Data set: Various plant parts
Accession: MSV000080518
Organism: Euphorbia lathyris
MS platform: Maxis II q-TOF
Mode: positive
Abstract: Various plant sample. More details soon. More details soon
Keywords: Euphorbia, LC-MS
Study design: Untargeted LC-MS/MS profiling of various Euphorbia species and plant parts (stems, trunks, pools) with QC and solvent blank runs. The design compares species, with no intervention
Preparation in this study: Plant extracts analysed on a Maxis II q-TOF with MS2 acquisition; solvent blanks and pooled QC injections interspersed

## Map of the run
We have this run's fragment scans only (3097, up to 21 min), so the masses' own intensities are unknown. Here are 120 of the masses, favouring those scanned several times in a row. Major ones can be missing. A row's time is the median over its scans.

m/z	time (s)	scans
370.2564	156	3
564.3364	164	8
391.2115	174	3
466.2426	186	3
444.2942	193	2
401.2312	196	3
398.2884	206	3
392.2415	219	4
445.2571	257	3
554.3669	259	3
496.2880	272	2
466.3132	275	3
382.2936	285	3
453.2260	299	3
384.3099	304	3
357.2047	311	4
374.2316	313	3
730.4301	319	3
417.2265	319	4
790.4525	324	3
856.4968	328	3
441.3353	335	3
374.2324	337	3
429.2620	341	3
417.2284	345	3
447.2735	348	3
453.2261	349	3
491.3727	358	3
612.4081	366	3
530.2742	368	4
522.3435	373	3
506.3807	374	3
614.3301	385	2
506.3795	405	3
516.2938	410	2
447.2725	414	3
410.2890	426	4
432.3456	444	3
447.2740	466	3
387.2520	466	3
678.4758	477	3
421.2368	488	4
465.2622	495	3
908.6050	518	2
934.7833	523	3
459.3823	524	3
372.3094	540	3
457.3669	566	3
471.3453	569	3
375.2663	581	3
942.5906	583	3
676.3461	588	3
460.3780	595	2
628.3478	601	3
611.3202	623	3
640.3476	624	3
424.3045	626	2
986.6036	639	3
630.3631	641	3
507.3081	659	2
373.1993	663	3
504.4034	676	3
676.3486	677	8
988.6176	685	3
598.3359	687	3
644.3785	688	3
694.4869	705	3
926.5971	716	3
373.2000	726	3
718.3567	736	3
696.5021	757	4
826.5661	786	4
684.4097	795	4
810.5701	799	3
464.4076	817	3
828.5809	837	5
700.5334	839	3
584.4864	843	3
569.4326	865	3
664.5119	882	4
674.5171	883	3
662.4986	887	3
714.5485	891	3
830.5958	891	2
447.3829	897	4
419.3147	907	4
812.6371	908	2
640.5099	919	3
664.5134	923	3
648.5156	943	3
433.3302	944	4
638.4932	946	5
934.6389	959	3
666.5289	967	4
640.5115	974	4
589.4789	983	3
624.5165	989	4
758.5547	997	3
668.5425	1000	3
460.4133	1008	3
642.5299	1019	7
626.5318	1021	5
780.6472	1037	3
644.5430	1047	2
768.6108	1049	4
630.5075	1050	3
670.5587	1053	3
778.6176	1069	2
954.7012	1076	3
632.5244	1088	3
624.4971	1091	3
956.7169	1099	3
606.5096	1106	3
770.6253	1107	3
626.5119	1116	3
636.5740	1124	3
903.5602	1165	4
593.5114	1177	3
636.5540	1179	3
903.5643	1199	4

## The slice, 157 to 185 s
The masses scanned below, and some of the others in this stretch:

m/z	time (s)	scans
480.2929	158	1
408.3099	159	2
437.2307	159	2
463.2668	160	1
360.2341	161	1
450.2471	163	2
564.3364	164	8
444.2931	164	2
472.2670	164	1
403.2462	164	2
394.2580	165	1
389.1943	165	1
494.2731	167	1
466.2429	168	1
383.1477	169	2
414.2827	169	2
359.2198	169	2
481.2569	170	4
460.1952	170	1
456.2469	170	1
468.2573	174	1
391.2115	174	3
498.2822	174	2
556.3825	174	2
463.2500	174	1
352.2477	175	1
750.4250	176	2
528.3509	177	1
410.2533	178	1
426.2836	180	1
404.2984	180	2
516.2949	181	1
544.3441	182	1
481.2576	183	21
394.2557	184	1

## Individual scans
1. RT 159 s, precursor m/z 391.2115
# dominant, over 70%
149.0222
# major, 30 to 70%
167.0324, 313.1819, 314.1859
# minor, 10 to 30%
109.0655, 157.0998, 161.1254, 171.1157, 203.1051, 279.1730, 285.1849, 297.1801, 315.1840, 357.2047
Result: Best ion formula, uncertain: C22H31O6+. This scan alone may not settle the call.

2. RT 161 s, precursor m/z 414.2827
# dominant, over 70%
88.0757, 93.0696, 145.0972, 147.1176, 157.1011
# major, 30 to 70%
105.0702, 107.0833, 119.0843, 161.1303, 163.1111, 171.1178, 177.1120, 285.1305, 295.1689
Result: Best ion formula, uncertain: C22H40NO6+. This scan alone may not settle the call.

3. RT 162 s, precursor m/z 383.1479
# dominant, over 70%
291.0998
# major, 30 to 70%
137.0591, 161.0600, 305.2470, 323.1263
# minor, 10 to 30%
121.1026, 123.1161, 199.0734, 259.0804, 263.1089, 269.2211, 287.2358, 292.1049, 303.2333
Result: C22H23O6+; most likely C22H22O6 as [M+H]+. No structure assigned. (p = 0.73).
Peak formulas, by exact mass: 123.1161 C9H15+; 137.0591 C8H9O2+; 199.0734 C13H11O2+; 291.0998 C19H15O3+ (loss of C3H8O3); 323.1263 C20H19O4+ (loss of C2H4O2)

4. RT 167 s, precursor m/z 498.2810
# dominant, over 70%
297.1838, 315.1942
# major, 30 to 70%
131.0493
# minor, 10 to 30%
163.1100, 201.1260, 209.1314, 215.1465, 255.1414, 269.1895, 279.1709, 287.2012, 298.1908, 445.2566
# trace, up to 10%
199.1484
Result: C29H40NO6+; most likely C29H36O6 as [M+NH4]+. No structure assigned. (p = 0.98).
Peak formulas, by exact mass: 131.0493 C9H7O+; 163.1100 C11H15O+; 201.1260 C14H17O+; 209.1314 C16H17+; 269.1895 C19H25O+; 279.1709 C20H23O+; 297.1838 C20H25O2+; 298.1908 C20H26O2+•; 315.1942 C20H27O3+; 445.2566 C26H37O6+ (loss of C3H3N)

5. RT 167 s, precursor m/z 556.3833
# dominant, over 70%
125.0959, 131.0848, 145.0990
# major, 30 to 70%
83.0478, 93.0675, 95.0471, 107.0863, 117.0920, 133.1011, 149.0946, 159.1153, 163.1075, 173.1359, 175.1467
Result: Ion formula C30H54NO8+; adduct and structure open. This scan alone may not settle the call.

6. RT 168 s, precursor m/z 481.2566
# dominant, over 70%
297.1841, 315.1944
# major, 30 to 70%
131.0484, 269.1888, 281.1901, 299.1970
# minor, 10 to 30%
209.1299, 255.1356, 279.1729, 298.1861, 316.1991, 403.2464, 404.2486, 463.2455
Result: C29H37O6+; most likely C29H36O6 as [M+H]+. No structure assigned. (p = 0.93).
Peak formulas, by exact mass: 131.0484 C9H7O+; 209.1299 C16H17+; 255.1356 C17H19O2+; 269.1888 C19H25O+; 279.1729 C20H23O+; 281.1901 C20H25O+; 297.1841 C20H25O2+; 299.1970 C20H27O2+; 315.1944 C20H27O3+; 463.2455 C29H35O5+ (loss of H2O)
Possible structures for C29H36O6 [M+H]+ (probability): jolkinol A, CC1CC2(OC(=O)C=Cc3ccccc3)C(=O)C(CO)=CC3C(CCC4(C)OC4C2C1O)C3(C)C, p=18%; not listed, p=82%

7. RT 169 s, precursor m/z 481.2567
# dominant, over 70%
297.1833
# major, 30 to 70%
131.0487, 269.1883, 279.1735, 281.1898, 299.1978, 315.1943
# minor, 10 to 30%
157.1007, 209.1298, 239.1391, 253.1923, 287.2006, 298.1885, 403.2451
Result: Tentatively jolkinol A, CC1CC2(OC(=O)C=Cc3ccccc3)C(=O)C(CO)=CC3C(CCC4(C)OC4C2C1O)C3(C)C or a related isomer (C29H36O6, [M+H]+). (p = 0.50).
Peak formulas, by exact mass: 131.0487 C9H7O+; 157.1007 C12H13+; 253.1923 C19H25+; 269.1883 C19H25O+; 279.1735 C20H23O+; 281.1898 C20H25O+; 287.2006 C19H27O2+; 297.1833 C20H25O2+; 299.1978 C20H27O2+; 315.1943 C20H27O3+
Possible structures for C29H36O6 [M+H]+ (probability): jolkinol A, CC1CC2(OC(=O)C=Cc3ccccc3)C(=O)C(CO)=CC3C(CCC4(C)OC4C2C1O)C3(C)C, p=18%; not listed, p=82%

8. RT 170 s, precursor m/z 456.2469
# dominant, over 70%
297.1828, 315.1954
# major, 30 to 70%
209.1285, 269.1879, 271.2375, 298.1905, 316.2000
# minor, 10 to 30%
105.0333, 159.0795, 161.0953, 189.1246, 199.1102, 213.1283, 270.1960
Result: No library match. Formula candidates: C25H34N3O5+ 0.46.

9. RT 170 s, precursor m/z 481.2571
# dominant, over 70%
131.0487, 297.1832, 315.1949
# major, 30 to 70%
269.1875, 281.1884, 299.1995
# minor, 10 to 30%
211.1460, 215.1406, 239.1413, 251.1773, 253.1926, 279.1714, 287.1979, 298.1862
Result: Tentatively jolkinol A, CC1CC2(OC(=O)C=Cc3ccccc3)C(=O)C(CO)=CC3C(CCC4(C)OC4C2C1O)C3(C)C or a related isomer (C29H36O6, [M+H]+). (p = 0.50).
Peak formulas, by exact mass: 131.0487 C9H7O+; 211.1460 C16H19+; 215.1406 C15H19O+; 239.1413 C17H19O+; 251.1773 C19H23+; 253.1926 C19H25+; 269.1875 C19H25O+; 279.1714 C20H23O+; 281.1884 C20H25O+; 287.1979 C19H27O2+; 297.1832 C20H25O2+; 299.1995 C20H27O2+; 315.1949 C20H27O3+
Possible structures for C29H36O6 [M+H]+ (probability): jolkinol A, CC1CC2(OC(=O)C=Cc3ccccc3)C(=O)C(CO)=CC3C(CCC4(C)OC4C2C1O)C3(C)C, p=18%; not listed, p=82%

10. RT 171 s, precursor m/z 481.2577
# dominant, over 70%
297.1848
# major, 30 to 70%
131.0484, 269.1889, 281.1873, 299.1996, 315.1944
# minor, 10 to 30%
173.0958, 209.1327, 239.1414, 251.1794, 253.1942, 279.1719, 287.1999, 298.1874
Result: Tentatively jolkinol A, CC1CC2(OC(=O)C=Cc3ccccc3)C(=O)C(CO)=CC3C(CCC4(C)OC4C2C1O)C3(C)C or a related isomer (C29H36O6, [M+H]+). (p = 0.50).
Peak formulas, by exact mass: 131.0484 C9H7O+; 173.0958 C12H13O+; 239.1414 C17H19O+; 251.1794 C19H23+; 253.1942 C19H25+; 269.1889 C19H25O+; 279.1719 C20H23O+; 281.1873 C20H25O+; 287.1999 C19H27O2+; 297.1848 C20H25O2+; 299.1996 C20H27O2+; 315.1944 C20H27O3+
Possible structures for C29H36O6 [M+H]+ (probability): jolkinol A, CC1CC2(OC(=O)C=Cc3ccccc3)C(=O)C(CO)=CC3C(CCC4(C)OC4C2C1O)C3(C)C, p=18%; not listed, p=82%

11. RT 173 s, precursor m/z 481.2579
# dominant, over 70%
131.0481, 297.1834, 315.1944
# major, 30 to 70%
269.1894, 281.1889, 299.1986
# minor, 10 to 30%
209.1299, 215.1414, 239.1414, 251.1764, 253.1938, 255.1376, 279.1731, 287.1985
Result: Tentatively jolkinol A, CC1CC2(OC(=O)C=Cc3ccccc3)C(=O)C(CO)=CC3C(CCC4(C)OC4C2C1O)C3(C)C or a related isomer (C29H36O6, [M+H]+). (p = 0.50).
Peak formulas, by exact mass: 131.0481 C9H7O+; 209.1299 C16H17+; 215.1414 C15H19O+; 239.1414 C17H19O+; 251.1764 C19H23+; 253.1938 C19H25+; 255.1376 C17H19O2+; 269.1894 C19H25O+; 279.1731 C20H23O+; 281.1889 C20H25O+; 287.1985 C19H27O2+; 297.1834 C20H25O2+; 299.1986 C20H27O2+; 315.1944 C20H27O3+
Possible structures for C29H36O6 [M+H]+ (probability): jolkinol A, CC1CC2(OC(=O)C=Cc3ccccc3)C(=O)C(CO)=CC3C(CCC4(C)OC4C2C1O)C3(C)C, p=18%; not listed, p=82%

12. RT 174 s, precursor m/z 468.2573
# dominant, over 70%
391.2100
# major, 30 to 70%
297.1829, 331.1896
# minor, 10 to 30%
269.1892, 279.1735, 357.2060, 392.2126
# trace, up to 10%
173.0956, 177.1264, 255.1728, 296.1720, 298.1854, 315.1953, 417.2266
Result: C24H38NO8+; most likely C24H34O8 as [M+NH4]+. No structure assigned. (p = 0.99).
Peak formulas, by exact mass: 173.0956 C12H13O+; 177.1264 C12H17O+; 255.1728 C18H23O+; 269.1892 C19H25O+; 315.1953 C20H27O3+; 331.1896 C20H27O4+; 357.2060 C22H29O4+; 391.2100 C22H31O6+ (loss of C2H7NO2)

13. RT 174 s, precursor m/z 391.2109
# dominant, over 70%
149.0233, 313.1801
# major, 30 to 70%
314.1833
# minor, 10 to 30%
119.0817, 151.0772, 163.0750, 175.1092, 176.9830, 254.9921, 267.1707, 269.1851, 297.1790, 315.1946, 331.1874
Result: Best ion formula, uncertain: C22H31O6+. This scan alone may not settle the call.

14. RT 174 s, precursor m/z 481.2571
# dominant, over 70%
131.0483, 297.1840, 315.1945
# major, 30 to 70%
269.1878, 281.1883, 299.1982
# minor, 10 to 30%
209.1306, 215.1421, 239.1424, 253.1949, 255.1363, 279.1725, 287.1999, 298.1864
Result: Ion formula C29H37O6+; adduct and structure open. (p = 1.00).
Peak formulas, by exact mass: 131.0483 C9H7O+; 209.1306 C16H17+; 215.1421 C15H19O+; 239.1424 C17H19O+; 253.1949 C19H25+; 255.1363 C17H19O2+; 269.1878 C19H25O+; 279.1725 C20H23O+; 281.1883 C20H25O+; 287.1999 C19H27O2+; 297.1840 C20H25O2+; 299.1982 C20H27O2+; 315.1945 C20H27O3+

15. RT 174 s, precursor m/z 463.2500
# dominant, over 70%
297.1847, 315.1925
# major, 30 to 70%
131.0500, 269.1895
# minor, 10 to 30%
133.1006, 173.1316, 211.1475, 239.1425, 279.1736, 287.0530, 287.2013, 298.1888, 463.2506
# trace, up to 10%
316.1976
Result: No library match. Formula: undetermined. Fragments with one fitting formula: 173.1316 C13H17+.

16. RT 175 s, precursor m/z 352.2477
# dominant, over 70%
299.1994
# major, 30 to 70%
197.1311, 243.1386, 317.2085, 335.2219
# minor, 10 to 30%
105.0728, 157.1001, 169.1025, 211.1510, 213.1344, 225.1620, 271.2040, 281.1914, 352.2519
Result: Best ion formula, uncertain: C20H34NO4+.

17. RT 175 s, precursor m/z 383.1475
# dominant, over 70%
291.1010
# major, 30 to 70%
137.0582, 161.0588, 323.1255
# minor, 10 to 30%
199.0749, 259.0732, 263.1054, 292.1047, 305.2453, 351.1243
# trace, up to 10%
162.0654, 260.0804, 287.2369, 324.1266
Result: Ion formula C22H23O6+; adduct and structure open. (p = 0.99). Likely class: 2-arylbenzofuran flavonoids.
Peak formulas, by exact mass: 137.0582 C8H9O2+; 161.0588 C10H9O2+; 199.0749 C13H11O2+; 263.1054 C18H15O2+; 291.1010 C19H15O3+ (loss of C3H8O3); 323.1255 C20H19O4+ (loss of C2H4O2)

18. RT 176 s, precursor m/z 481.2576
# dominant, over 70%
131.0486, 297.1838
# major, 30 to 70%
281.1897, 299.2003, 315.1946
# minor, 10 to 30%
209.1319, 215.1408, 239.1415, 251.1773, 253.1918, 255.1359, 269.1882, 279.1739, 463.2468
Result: Tentatively jolkinol A, CC1CC2(OC(=O)C=Cc3ccccc3)C(=O)C(CO)=CC3C(CCC4(C)OC4C2C1O)C3(C)C or a related isomer (C29H36O6, [M+H]+). (p = 0.50).
Peak formulas, by exact mass: 131.0486 C9H7O+; 209.1319 C16H17+; 215.1408 C15H19O+; 239.1415 C17H19O+; 251.1773 C19H23+; 255.1359 C17H19O2+; 269.1882 C19H25O+; 279.1739 C20H23O+; 281.1897 C20H25O+; 297.1838 C20H25O2+; 299.2003 C20H27O2+; 315.1946 C20H27O3+; 463.2468 C29H35O5+ (loss of H2O)
Possible structures for C29H36O6 [M+H]+ (probability): jolkinol A, CC1CC2(OC(=O)C=Cc3ccccc3)C(=O)C(CO)=CC3C(CCC4(C)OC4C2C1O)C3(C)C, p=18%; not listed, p=82%

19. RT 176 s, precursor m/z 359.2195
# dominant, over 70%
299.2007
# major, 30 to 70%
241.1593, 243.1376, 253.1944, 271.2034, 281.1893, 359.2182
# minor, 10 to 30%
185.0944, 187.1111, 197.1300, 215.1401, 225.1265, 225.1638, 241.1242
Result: Ion formula C22H31O4+; adduct and structure open. (p = 1.00).
Peak formulas, by exact mass: 185.0944 C13H13O+; 187.1111 C13H15O+; 225.1265 C16H17O+; 225.1638 C17H21+; 243.1376 C16H19O2+; 253.1944 C19H25+; 271.2034 C19H27O+ (loss of C3H4O3); 281.1893 C20H25O+ (loss of C2H6O3); 299.2007 C20H27O2+ (loss of C2H4O2); 359.2182 C22H31O4+ (precursor)

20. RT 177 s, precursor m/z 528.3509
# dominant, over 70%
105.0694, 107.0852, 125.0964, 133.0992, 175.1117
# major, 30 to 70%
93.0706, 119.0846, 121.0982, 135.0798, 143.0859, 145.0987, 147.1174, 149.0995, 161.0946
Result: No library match. Formula: undetermined. Fragments with one fitting formula: 125.0964 C8H13O+, 119.0846 C9H11+, 107.0852 C8H11+, 105.0694 C8H9+.

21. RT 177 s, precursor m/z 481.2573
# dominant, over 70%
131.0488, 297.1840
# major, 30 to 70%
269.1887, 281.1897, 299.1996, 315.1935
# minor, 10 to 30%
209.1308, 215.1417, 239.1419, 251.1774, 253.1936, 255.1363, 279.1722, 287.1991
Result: Tentatively jolkinol A, CC1CC2(OC(=O)C=Cc3ccccc3)C(=O)C(CO)=CC3C(CCC4(C)OC4C2C1O)C3(C)C or a related isomer (C29H36O6, [M+H]+). (p = 0.50).
Peak formulas, by exact mass: 131.0488 C9H7O+; 209.1308 C16H17+; 215.1417 C15H19O+; 239.1419 C17H19O+; 251.1774 C19H23+; 253.1936 C19H25+; 255.1363 C17H19O2+; 269.1887 C19H25O+; 279.1722 C20H23O+; 281.1897 C20H25O+; 287.1991 C19H27O2+; 297.1840 C20H25O2+; 299.1996 C20H27O2+; 315.1935 C20H27O3+
Possible structures for C29H36O6 [M+H]+ (probability): jolkinol A, CC1CC2(OC(=O)C=Cc3ccccc3)C(=O)C(CO)=CC3C(CCC4(C)OC4C2C1O)C3(C)C, p=18%; not listed, p=82%

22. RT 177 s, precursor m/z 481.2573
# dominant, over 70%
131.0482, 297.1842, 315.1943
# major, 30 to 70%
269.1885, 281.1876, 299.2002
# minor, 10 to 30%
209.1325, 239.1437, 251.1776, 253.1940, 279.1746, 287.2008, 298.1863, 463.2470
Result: Tentatively jolkinol A, CC1CC2(OC(=O)C=Cc3ccccc3)C(=O)C(CO)=CC3C(CCC4(C)OC4C2C1O)C3(C)C or a related isomer (C29H36O6, [M+H]+). (p = 0.50).
Peak formulas, by exact mass: 131.0482 C9H7O+; 209.1325 C16H17+; 251.1776 C19H23+; 253.1940 C19H25+; 269.1885 C19H25O+; 279.1746 C20H23O+; 281.1876 C20H25O+; 287.2008 C19H27O2+; 297.1842 C20H25O2+; 299.2002 C20H27O2+; 315.1943 C20H27O3+; 463.2470 C29H35O5+ (loss of H2O)
Possible structures for C29H36O6 [M+H]+ (probability): jolkinol A, CC1CC2(OC(=O)C=Cc3ccccc3)C(=O)C(CO)=CC3C(CCC4(C)OC4C2C1O)C3(C)C, p=18%; not listed, p=82%

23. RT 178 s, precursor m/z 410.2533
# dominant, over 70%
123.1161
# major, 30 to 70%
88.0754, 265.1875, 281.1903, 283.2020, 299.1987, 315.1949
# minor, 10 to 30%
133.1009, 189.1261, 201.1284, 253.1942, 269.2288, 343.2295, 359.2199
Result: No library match. Formula: undetermined. Fragments with one fitting formula: 123.1161 C9H15+, 88.0754 C4H10NO+.

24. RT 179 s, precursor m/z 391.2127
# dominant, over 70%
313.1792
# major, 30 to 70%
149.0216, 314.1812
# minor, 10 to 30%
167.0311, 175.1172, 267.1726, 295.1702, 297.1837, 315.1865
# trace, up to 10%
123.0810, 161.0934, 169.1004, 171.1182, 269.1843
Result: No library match. Formula: undetermined. Fragments with one fitting formula: 169.1004 C13H13+.

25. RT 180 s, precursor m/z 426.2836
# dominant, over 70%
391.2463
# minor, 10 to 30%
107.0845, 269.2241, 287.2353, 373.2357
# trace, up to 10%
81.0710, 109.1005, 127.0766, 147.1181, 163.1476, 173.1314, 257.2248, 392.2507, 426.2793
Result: Best ion formula, uncertain: C23H40NO6+. (p = 0.81).
Peak formulas, by exact mass: 107.0845 C8H11+; 109.1005 C8H13+; 163.1476 C12H19+; 173.1314 C13H17+; 257.2248 C19H29+; 269.2241 C20H29+; 287.2353 C20H31O+; 373.2357 C23H33O4+ (loss of 2 H2O + NH3); 391.2463 C23H35O5+ (loss of H2O + NH3); 426.2793 C23H40NO6+ (precursor)

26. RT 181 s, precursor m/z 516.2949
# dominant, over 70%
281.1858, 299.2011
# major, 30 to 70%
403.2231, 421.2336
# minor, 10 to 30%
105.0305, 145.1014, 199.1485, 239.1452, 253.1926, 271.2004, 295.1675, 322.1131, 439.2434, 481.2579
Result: Ion formula C29H42NO7+; adduct and structure open. This scan alone may not settle the call.

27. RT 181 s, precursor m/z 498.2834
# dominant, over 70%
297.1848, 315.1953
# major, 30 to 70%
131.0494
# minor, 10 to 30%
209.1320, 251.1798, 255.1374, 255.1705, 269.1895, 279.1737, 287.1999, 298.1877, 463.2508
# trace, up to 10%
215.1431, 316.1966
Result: C29H40NO6+; most likely C29H36O6 as [M+NH4]+. No structure assigned. (p = 1.00).
Peak formulas, by exact mass: 131.0494 C9H7O+; 209.1320 C16H17+; 215.1431 C15H19O+; 255.1374 C17H19O2+; 269.1895 C19H25O+; 279.1737 C20H23O+; 287.1999 C19H27O2+; 297.1848 C20H25O2+; 315.1953 C20H27O3+

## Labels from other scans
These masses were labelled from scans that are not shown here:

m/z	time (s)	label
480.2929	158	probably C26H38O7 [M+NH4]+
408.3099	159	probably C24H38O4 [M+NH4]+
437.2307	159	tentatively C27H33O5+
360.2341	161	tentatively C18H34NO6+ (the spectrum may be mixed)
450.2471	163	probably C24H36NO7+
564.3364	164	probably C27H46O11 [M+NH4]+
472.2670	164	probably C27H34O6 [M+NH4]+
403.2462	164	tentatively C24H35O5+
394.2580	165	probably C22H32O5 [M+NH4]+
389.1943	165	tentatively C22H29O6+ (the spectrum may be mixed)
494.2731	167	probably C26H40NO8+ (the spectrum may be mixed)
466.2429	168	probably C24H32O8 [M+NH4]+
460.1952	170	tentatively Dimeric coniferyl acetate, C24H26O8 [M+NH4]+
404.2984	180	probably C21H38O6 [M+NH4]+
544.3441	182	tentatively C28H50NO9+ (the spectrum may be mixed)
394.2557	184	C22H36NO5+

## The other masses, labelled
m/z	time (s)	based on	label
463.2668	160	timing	probably [M+H]+ of the molecule that gives 480.2929 (C26H38O7)
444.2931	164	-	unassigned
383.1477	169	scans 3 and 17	probably C22H22O6 [M+H]+
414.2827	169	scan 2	tentatively C22H40NO6+
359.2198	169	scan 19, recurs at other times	C22H31O4+ (perhaps background, or a peak's tail)
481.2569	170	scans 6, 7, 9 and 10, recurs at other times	tentatively jolkinol A or an isomer, C29H36O6 [M+H]+ (perhaps background, or a peak's tail)
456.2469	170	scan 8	unassigned
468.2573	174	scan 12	probably C24H34O8 [M+NH4]+
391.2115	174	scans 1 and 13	tentatively C22H31O6+
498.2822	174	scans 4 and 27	probably C29H36O6 [M+NH4]+
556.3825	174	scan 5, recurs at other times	probably C30H54NO8+ (perhaps background, or a peak's tail)
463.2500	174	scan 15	unassigned
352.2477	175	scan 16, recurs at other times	tentatively C20H34NO4+ (perhaps background, or a peak's tail)
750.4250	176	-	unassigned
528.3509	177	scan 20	unassigned
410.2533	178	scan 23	unassigned
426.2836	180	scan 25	tentatively C23H40NO6+
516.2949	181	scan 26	probably C29H42NO7+
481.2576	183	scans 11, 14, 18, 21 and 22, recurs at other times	tentatively jolkinol A or an isomer, C29H36O6 [M+H]+ (perhaps background, or a peak's tail)

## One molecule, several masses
- At 158 s, 2 masses probably come from one molecule, C26H38O7: 480.2929 [M+NH4]+ and 463.2668 [M+H]+.